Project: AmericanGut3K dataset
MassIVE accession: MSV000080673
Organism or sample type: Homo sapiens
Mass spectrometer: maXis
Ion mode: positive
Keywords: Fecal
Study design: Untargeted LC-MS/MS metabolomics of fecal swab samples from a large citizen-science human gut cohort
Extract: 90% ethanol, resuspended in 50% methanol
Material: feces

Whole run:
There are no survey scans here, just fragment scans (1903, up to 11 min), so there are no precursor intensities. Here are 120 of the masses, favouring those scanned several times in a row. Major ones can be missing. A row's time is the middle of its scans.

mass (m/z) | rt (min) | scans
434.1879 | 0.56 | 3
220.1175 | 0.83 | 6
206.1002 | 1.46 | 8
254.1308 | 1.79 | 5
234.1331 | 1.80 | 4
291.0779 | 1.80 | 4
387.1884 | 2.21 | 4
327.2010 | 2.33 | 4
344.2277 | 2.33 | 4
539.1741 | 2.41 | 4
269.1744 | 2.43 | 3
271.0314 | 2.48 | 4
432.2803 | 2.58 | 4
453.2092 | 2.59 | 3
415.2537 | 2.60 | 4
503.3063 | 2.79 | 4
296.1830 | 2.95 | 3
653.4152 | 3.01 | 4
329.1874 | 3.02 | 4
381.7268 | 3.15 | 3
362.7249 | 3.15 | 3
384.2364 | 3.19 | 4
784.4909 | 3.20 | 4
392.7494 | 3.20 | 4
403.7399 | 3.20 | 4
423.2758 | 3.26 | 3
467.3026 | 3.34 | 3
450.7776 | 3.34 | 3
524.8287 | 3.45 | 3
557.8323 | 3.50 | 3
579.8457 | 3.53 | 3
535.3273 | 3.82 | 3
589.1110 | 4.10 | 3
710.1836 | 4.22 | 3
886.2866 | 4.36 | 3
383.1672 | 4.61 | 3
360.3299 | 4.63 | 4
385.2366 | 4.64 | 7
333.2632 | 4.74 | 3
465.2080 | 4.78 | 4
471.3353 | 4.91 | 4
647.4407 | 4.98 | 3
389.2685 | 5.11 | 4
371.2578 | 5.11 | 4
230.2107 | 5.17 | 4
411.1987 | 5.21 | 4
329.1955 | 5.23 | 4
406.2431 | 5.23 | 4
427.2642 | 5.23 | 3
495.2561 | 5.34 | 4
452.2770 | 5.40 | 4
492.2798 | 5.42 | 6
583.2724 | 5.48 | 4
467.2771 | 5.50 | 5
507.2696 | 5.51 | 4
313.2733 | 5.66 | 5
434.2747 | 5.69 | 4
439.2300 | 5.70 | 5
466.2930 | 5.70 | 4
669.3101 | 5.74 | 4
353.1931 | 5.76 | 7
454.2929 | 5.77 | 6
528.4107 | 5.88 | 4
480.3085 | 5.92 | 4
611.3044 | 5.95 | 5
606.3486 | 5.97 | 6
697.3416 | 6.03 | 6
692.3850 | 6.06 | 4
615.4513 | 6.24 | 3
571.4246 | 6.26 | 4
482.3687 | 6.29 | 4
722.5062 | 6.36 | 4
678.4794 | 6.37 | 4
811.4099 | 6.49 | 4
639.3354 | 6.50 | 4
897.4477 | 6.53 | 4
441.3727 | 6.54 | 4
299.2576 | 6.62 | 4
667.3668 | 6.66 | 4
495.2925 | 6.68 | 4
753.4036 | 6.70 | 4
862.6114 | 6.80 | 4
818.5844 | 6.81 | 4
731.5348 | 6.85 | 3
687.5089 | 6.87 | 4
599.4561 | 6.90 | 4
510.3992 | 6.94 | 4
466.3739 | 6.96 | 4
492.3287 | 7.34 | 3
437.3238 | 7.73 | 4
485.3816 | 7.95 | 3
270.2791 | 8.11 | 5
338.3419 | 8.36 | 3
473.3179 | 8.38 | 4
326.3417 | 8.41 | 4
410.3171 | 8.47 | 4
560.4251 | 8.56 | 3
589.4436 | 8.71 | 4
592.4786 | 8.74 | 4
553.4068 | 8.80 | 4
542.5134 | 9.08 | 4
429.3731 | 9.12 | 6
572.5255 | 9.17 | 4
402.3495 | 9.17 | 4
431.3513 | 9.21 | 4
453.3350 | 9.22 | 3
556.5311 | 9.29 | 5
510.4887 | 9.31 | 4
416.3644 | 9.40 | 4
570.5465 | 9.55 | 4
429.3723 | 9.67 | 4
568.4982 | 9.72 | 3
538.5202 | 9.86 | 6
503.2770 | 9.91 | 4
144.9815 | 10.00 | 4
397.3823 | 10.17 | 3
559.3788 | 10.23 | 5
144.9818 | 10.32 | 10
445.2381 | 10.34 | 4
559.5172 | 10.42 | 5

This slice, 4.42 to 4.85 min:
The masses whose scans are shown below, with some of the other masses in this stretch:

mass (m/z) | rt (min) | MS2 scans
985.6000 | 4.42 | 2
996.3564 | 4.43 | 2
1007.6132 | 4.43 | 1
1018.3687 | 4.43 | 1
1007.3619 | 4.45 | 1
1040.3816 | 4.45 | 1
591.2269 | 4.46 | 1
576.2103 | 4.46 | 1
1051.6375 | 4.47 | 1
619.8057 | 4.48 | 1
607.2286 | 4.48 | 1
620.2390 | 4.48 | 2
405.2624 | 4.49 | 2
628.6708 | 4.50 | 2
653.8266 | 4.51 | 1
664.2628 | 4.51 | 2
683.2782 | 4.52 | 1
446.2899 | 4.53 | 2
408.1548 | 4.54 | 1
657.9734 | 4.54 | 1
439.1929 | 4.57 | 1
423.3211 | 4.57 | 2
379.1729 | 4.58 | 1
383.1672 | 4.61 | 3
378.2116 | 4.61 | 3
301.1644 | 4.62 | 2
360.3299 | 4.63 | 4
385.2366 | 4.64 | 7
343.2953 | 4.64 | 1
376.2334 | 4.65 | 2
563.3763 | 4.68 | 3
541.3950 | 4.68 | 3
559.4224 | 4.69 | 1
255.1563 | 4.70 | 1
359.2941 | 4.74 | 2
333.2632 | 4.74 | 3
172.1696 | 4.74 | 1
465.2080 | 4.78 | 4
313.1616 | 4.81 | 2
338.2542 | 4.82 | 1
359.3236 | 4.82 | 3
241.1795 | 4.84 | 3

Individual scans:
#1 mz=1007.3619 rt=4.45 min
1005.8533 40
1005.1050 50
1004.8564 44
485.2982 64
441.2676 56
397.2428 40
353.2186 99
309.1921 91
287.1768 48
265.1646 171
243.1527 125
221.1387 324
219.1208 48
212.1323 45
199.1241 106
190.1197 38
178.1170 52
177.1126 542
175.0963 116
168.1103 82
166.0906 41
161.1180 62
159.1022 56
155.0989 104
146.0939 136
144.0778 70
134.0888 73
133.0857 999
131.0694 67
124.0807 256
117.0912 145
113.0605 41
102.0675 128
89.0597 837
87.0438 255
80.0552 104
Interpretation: Fragments with one fitting formula: 159.1022 C8H15O3+, 117.0912 C6H13O2+, 89.0597 C4H9O2+, 87.0438 C4H7O2+.

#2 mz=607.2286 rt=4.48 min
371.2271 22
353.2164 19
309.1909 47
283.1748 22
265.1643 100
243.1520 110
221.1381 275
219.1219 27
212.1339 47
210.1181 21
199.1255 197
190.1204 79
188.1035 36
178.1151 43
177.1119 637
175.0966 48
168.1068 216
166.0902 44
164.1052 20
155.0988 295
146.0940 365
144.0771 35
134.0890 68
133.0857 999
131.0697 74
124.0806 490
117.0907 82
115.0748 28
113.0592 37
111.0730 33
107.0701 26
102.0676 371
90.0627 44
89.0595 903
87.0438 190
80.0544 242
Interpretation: Fragments with one fitting formula: 89.0595 C4H9O2+, 87.0438 C4H7O2+.

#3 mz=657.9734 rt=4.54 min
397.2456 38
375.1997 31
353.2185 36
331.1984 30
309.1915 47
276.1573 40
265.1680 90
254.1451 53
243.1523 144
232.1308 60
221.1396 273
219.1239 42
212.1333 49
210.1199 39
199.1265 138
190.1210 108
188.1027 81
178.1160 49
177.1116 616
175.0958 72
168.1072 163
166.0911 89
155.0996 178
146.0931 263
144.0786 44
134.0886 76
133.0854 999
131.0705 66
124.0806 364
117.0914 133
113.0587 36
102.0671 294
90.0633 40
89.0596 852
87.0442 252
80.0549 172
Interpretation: Fragments with one fitting formula: 131.0705 C6H11O3+, 117.0914 C6H13O2+, 89.0596 C4H9O2+, 87.0442 C4H7O2+.

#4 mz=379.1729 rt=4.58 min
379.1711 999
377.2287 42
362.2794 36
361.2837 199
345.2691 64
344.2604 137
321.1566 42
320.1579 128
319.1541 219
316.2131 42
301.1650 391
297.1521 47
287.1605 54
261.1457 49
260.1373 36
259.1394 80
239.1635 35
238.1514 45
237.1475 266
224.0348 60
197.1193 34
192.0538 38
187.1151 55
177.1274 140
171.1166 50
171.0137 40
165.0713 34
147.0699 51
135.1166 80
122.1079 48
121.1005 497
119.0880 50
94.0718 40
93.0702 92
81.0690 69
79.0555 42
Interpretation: Candidate ion formulas, none certain: C18H28NaO7+, score 0.10. Fragments with one fitting formula: 171.1166 C13H15+, 135.1166 C10H15+, 121.1005 C9H13+, 93.0702 C7H9+, 81.0690 C6H9+.

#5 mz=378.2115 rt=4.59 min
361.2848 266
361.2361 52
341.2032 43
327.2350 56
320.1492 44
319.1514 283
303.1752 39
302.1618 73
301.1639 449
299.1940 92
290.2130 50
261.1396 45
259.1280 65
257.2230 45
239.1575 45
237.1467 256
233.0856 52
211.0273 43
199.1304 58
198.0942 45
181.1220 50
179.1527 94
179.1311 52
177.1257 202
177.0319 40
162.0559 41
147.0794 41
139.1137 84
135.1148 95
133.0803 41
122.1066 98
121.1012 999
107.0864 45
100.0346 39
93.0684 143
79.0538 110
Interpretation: Ion formula probably C17H32NO8+.
Annotated peaks:
  79.0538 = C6H7+
  121.1012 = C9H13+
  147.0794 = C10H11O+
  181.1220 = C11H17O2+
  237.1467 = C14H21O3+
  301.1639 = C15H25O6+ loss of C2H7NO2

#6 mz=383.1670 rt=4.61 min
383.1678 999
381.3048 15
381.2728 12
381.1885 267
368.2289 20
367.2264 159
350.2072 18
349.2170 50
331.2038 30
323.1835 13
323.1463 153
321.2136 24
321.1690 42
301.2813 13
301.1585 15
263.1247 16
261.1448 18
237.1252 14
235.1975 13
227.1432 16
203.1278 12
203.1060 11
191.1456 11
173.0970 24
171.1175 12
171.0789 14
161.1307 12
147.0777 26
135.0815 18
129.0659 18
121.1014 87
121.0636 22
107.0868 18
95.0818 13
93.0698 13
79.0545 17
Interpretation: Ion formula probably C17H28NaO8+.

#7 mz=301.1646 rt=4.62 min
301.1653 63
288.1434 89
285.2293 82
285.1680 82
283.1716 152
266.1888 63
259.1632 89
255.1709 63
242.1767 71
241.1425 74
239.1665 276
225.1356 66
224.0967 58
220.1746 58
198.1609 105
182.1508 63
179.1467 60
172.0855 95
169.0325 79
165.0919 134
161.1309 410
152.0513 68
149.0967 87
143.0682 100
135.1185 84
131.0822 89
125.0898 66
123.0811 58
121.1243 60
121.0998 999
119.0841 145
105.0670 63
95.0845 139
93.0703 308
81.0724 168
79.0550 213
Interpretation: Composition C15H25O6+; not identified further. This scan alone may not settle the call.

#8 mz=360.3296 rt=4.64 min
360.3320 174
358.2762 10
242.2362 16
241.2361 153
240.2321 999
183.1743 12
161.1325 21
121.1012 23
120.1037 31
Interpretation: [M]+ of C20H43N2O3; a weak lead is CCCCCCCCCCCC(=O)NCCC[N+](C)(C)CC(O)CO or something close to it. Likely class: Fatty Acyls. The selected precursor is its M+1 isotope peak.

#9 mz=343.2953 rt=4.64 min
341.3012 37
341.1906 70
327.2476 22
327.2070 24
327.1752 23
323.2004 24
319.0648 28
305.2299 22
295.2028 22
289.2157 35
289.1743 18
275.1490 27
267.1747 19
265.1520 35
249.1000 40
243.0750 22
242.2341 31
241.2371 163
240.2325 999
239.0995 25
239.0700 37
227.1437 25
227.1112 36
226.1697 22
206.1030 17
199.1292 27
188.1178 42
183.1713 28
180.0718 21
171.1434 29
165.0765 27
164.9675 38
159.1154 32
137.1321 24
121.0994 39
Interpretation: Composition C19H39N2O3+; not identified further. This scan alone may not settle the call.
Annotated peaks:
  240.2325 = C15H30NO+

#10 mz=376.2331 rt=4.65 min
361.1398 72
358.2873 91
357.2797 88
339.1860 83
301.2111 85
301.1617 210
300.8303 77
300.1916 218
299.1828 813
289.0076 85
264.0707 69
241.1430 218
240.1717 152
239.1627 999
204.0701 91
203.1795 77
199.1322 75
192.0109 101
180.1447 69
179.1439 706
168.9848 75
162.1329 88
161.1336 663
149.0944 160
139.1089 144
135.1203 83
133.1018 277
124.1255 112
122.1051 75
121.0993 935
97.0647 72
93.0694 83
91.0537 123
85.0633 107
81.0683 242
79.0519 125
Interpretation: Composition C18H34NO7+; not identified further. This scan alone may not settle the call.

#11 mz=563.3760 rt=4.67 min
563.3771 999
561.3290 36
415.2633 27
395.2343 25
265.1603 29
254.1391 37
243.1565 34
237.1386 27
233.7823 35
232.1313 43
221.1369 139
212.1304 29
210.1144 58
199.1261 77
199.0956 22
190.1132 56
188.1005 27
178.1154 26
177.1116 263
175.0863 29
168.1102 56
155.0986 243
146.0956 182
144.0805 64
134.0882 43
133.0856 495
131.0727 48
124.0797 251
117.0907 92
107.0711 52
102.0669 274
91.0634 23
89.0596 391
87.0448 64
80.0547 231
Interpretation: Likely PPG (9), CC(O)COC(C)COC(C)COC(C)COC(C)COC(C)COC(C)COC(C)COC(C)CO (C27H56O10, [M+Na]+). This ion alone may not settle the call.
Annotated peaks:
  87.0448 = C4H7O2+
  89.0596 = C4H9O2+ from *COC(C)CO
  107.0711 = C4H11O3+
  117.0907 = C6H13O2+
  199.0956 = C10H15O4+
  221.1369 = C10H21O5+
  243.1565 = C11H24NaO4+
  415.2633 = C20H40NaO7+
  563.3771 = C27H56NaO10+ (precursor)

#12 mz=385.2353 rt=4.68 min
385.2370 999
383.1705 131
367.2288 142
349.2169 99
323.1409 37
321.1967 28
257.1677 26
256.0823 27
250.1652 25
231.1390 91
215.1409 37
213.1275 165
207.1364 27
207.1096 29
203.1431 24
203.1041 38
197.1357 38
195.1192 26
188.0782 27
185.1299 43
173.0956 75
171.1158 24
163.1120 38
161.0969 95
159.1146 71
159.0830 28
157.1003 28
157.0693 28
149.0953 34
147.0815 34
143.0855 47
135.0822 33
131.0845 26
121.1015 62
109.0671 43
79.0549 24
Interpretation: Composition C24H33O4+; not identified further. This scan alone may not settle the call.

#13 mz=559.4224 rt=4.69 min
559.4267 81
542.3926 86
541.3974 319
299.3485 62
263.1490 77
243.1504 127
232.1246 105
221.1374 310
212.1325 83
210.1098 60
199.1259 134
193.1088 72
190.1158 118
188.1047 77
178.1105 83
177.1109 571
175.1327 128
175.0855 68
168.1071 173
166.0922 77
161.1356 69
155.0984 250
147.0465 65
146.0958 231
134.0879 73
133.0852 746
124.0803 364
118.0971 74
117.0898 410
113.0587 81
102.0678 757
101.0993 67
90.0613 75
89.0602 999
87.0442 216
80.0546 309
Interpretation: Fragments with one fitting formula: 146.0958 C10H12N+, 118.0971 C4H12N3O+, 89.0602 C4H9O2+, 87.0442 C4H7O2+.

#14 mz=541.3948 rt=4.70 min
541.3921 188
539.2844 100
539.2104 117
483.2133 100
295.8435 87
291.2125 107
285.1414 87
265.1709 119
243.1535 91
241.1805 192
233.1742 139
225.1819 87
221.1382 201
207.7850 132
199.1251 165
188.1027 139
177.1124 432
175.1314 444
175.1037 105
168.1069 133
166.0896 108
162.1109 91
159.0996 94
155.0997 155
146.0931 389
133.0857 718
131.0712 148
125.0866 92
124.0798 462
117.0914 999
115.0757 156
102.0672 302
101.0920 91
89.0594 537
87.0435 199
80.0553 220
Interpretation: Appears at about the same time as scan 11, and the two masses fit one molecule, C27H56O10, as [M+Na]+ there and [M+H]+ here. So this ion is probably C27H57O10+.
Annotated peaks:
  87.0435 = C4H7O2+
  89.0594 = C4H9O2+
  115.0757 = C6H11O2+
  117.0914 = C6H13O2+
  175.1314 = C9H19O3+
  221.1382 = C10H21O5+
  233.1742 = C12H25O4+
  241.1805 = C14H25O3+
  541.3921 = C27H57O10+ (precursor)
Chance of each structure for C27H56O10 [M+H]+:
  0.07 CCCCCCCCCOCCOCCOCCOCCOCCOCCOCCOCCOCCO
  0.03 PPG (9), CC(O)COC(C)COC(C)COC(C)COC(C)COC(C)COC(C)COC(C)COC(C)CO
  0.90 something else

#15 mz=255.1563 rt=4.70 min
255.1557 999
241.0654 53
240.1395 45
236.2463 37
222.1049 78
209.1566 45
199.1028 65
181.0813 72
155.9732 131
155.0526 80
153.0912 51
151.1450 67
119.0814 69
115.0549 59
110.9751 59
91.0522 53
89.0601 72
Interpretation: Ion formula probably C12H24NaO4+. This scan alone may not settle the call.

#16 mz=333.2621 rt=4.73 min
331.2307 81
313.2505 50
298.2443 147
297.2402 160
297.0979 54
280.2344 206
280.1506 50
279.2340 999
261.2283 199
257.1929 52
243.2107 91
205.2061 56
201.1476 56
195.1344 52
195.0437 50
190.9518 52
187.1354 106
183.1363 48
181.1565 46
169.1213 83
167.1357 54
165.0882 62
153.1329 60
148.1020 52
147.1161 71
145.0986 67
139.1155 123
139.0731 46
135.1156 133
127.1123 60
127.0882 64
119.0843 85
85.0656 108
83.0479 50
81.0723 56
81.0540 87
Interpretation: Ion formula probably C18H37O5+.

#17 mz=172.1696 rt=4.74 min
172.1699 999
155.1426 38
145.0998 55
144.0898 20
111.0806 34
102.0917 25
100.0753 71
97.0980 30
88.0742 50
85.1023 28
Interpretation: Ion C10H22NO+, likely [M+H]+ of C10H21NO; structure open.

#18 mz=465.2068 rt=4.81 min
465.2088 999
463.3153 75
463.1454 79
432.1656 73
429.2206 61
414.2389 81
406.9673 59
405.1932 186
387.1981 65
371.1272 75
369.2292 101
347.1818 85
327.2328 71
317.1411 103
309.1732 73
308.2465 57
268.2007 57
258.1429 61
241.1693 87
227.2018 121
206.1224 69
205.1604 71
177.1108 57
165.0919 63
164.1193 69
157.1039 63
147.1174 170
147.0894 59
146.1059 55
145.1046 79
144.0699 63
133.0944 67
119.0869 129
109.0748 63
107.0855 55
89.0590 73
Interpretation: Ion formula probably C22H34NaO9+. This scan alone may not settle the call.

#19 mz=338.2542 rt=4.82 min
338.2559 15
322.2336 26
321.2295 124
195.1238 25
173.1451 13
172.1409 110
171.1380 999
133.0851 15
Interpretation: Likely 2-[2-[2-(2-hydroxyethoxy)ethoxy]ethoxy]ethyl octanoate, CCCCCCCC(=O)OCCOCCOCCOCCO (C16H32O6, [M+NH4]+).
Annotated peaks:
  171.1380 = C10H19O2+ from *CCOC(=O)CCCCCCC
  338.2559 = C16H36NO6+ (precursor)
Chance of each structure for C16H32O6 [M+NH4]+:
  0.70 2-[2-[2-(2-hydroxyethoxy)ethoxy]ethoxy]ethyl octanoate, CCCCCCCC(=O)OCCOCCOCCOCCO
  0.04 CCCCC(CC)C(=O)OCCOCCOCCOCCO
  0.26 something else

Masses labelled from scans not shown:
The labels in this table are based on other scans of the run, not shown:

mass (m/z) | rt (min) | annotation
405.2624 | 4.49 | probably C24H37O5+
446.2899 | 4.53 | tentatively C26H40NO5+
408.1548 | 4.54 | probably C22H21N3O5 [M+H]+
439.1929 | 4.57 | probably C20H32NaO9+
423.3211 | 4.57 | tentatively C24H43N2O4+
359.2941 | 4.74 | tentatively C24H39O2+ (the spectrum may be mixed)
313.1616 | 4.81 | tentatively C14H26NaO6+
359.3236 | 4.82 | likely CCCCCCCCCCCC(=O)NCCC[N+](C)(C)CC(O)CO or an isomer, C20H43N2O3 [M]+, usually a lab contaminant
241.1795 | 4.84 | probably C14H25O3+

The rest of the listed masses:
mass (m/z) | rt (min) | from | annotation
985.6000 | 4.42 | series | probably an ethoxylated polymer, in a series 44.026 Da apart in neutral mass
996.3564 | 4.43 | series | probably an ethoxylated polymer, in a series 44.026 Da apart in neutral mass
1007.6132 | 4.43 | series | probably an ethoxylated polymer, in a series 44.026 Da apart in neutral mass
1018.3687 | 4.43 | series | probably an ethoxylated polymer, in a series 44.026 Da apart in neutral mass
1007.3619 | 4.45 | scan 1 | not assigned
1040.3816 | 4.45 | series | probably an ethoxylated polymer, in a series 44.026 Da apart in neutral mass
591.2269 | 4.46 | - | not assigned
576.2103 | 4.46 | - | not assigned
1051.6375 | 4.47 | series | probably an ethoxylated polymer, in a series 44.026 Da apart in neutral mass
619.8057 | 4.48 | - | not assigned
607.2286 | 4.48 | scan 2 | not assigned
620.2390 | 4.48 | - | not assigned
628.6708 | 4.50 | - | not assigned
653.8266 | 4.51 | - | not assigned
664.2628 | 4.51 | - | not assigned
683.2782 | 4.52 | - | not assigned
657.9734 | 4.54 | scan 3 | not assigned
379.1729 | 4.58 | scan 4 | not assigned
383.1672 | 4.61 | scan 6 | tentatively C17H28NaO8+
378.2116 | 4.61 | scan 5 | tentatively C17H32NO8+
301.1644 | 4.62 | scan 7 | probably C15H25O6+
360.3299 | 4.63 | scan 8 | perhaps an isotope peak of C20H43N2O3+
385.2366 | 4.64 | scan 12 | probably C24H33O4+
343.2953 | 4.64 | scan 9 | probably C19H39N2O3+
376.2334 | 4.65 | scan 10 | probably C18H34NO7+
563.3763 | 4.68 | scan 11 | likely PPG (9), C27H56O10 [M+Na]+, usually a lab contaminant
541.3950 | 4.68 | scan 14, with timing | probably [M+H]+ of the molecule that gives 563.3763 (likely PPG (9)), usually a lab contaminant
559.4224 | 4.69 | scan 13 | not assigned
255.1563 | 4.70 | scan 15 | tentatively C12H24NaO4+
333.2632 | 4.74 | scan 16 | tentatively C18H37O5+
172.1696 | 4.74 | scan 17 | probably C10H21NO [M+H]+
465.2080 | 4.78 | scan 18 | tentatively C22H34NaO9+
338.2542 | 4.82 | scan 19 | likely 2-[2-[2-(2-hydroxyethoxy)ethoxy]ethoxy]ethyl octanoate, C16H32O6 [M+NH4]+, usually a lab contaminant

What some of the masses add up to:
- At 4.68 min, 2 masses probably come from one molecule, likely PPG (9) (C27H56O10), usually a lab contaminant: 563.3763 [M+Na]+ and 541.3950 [M+H]+.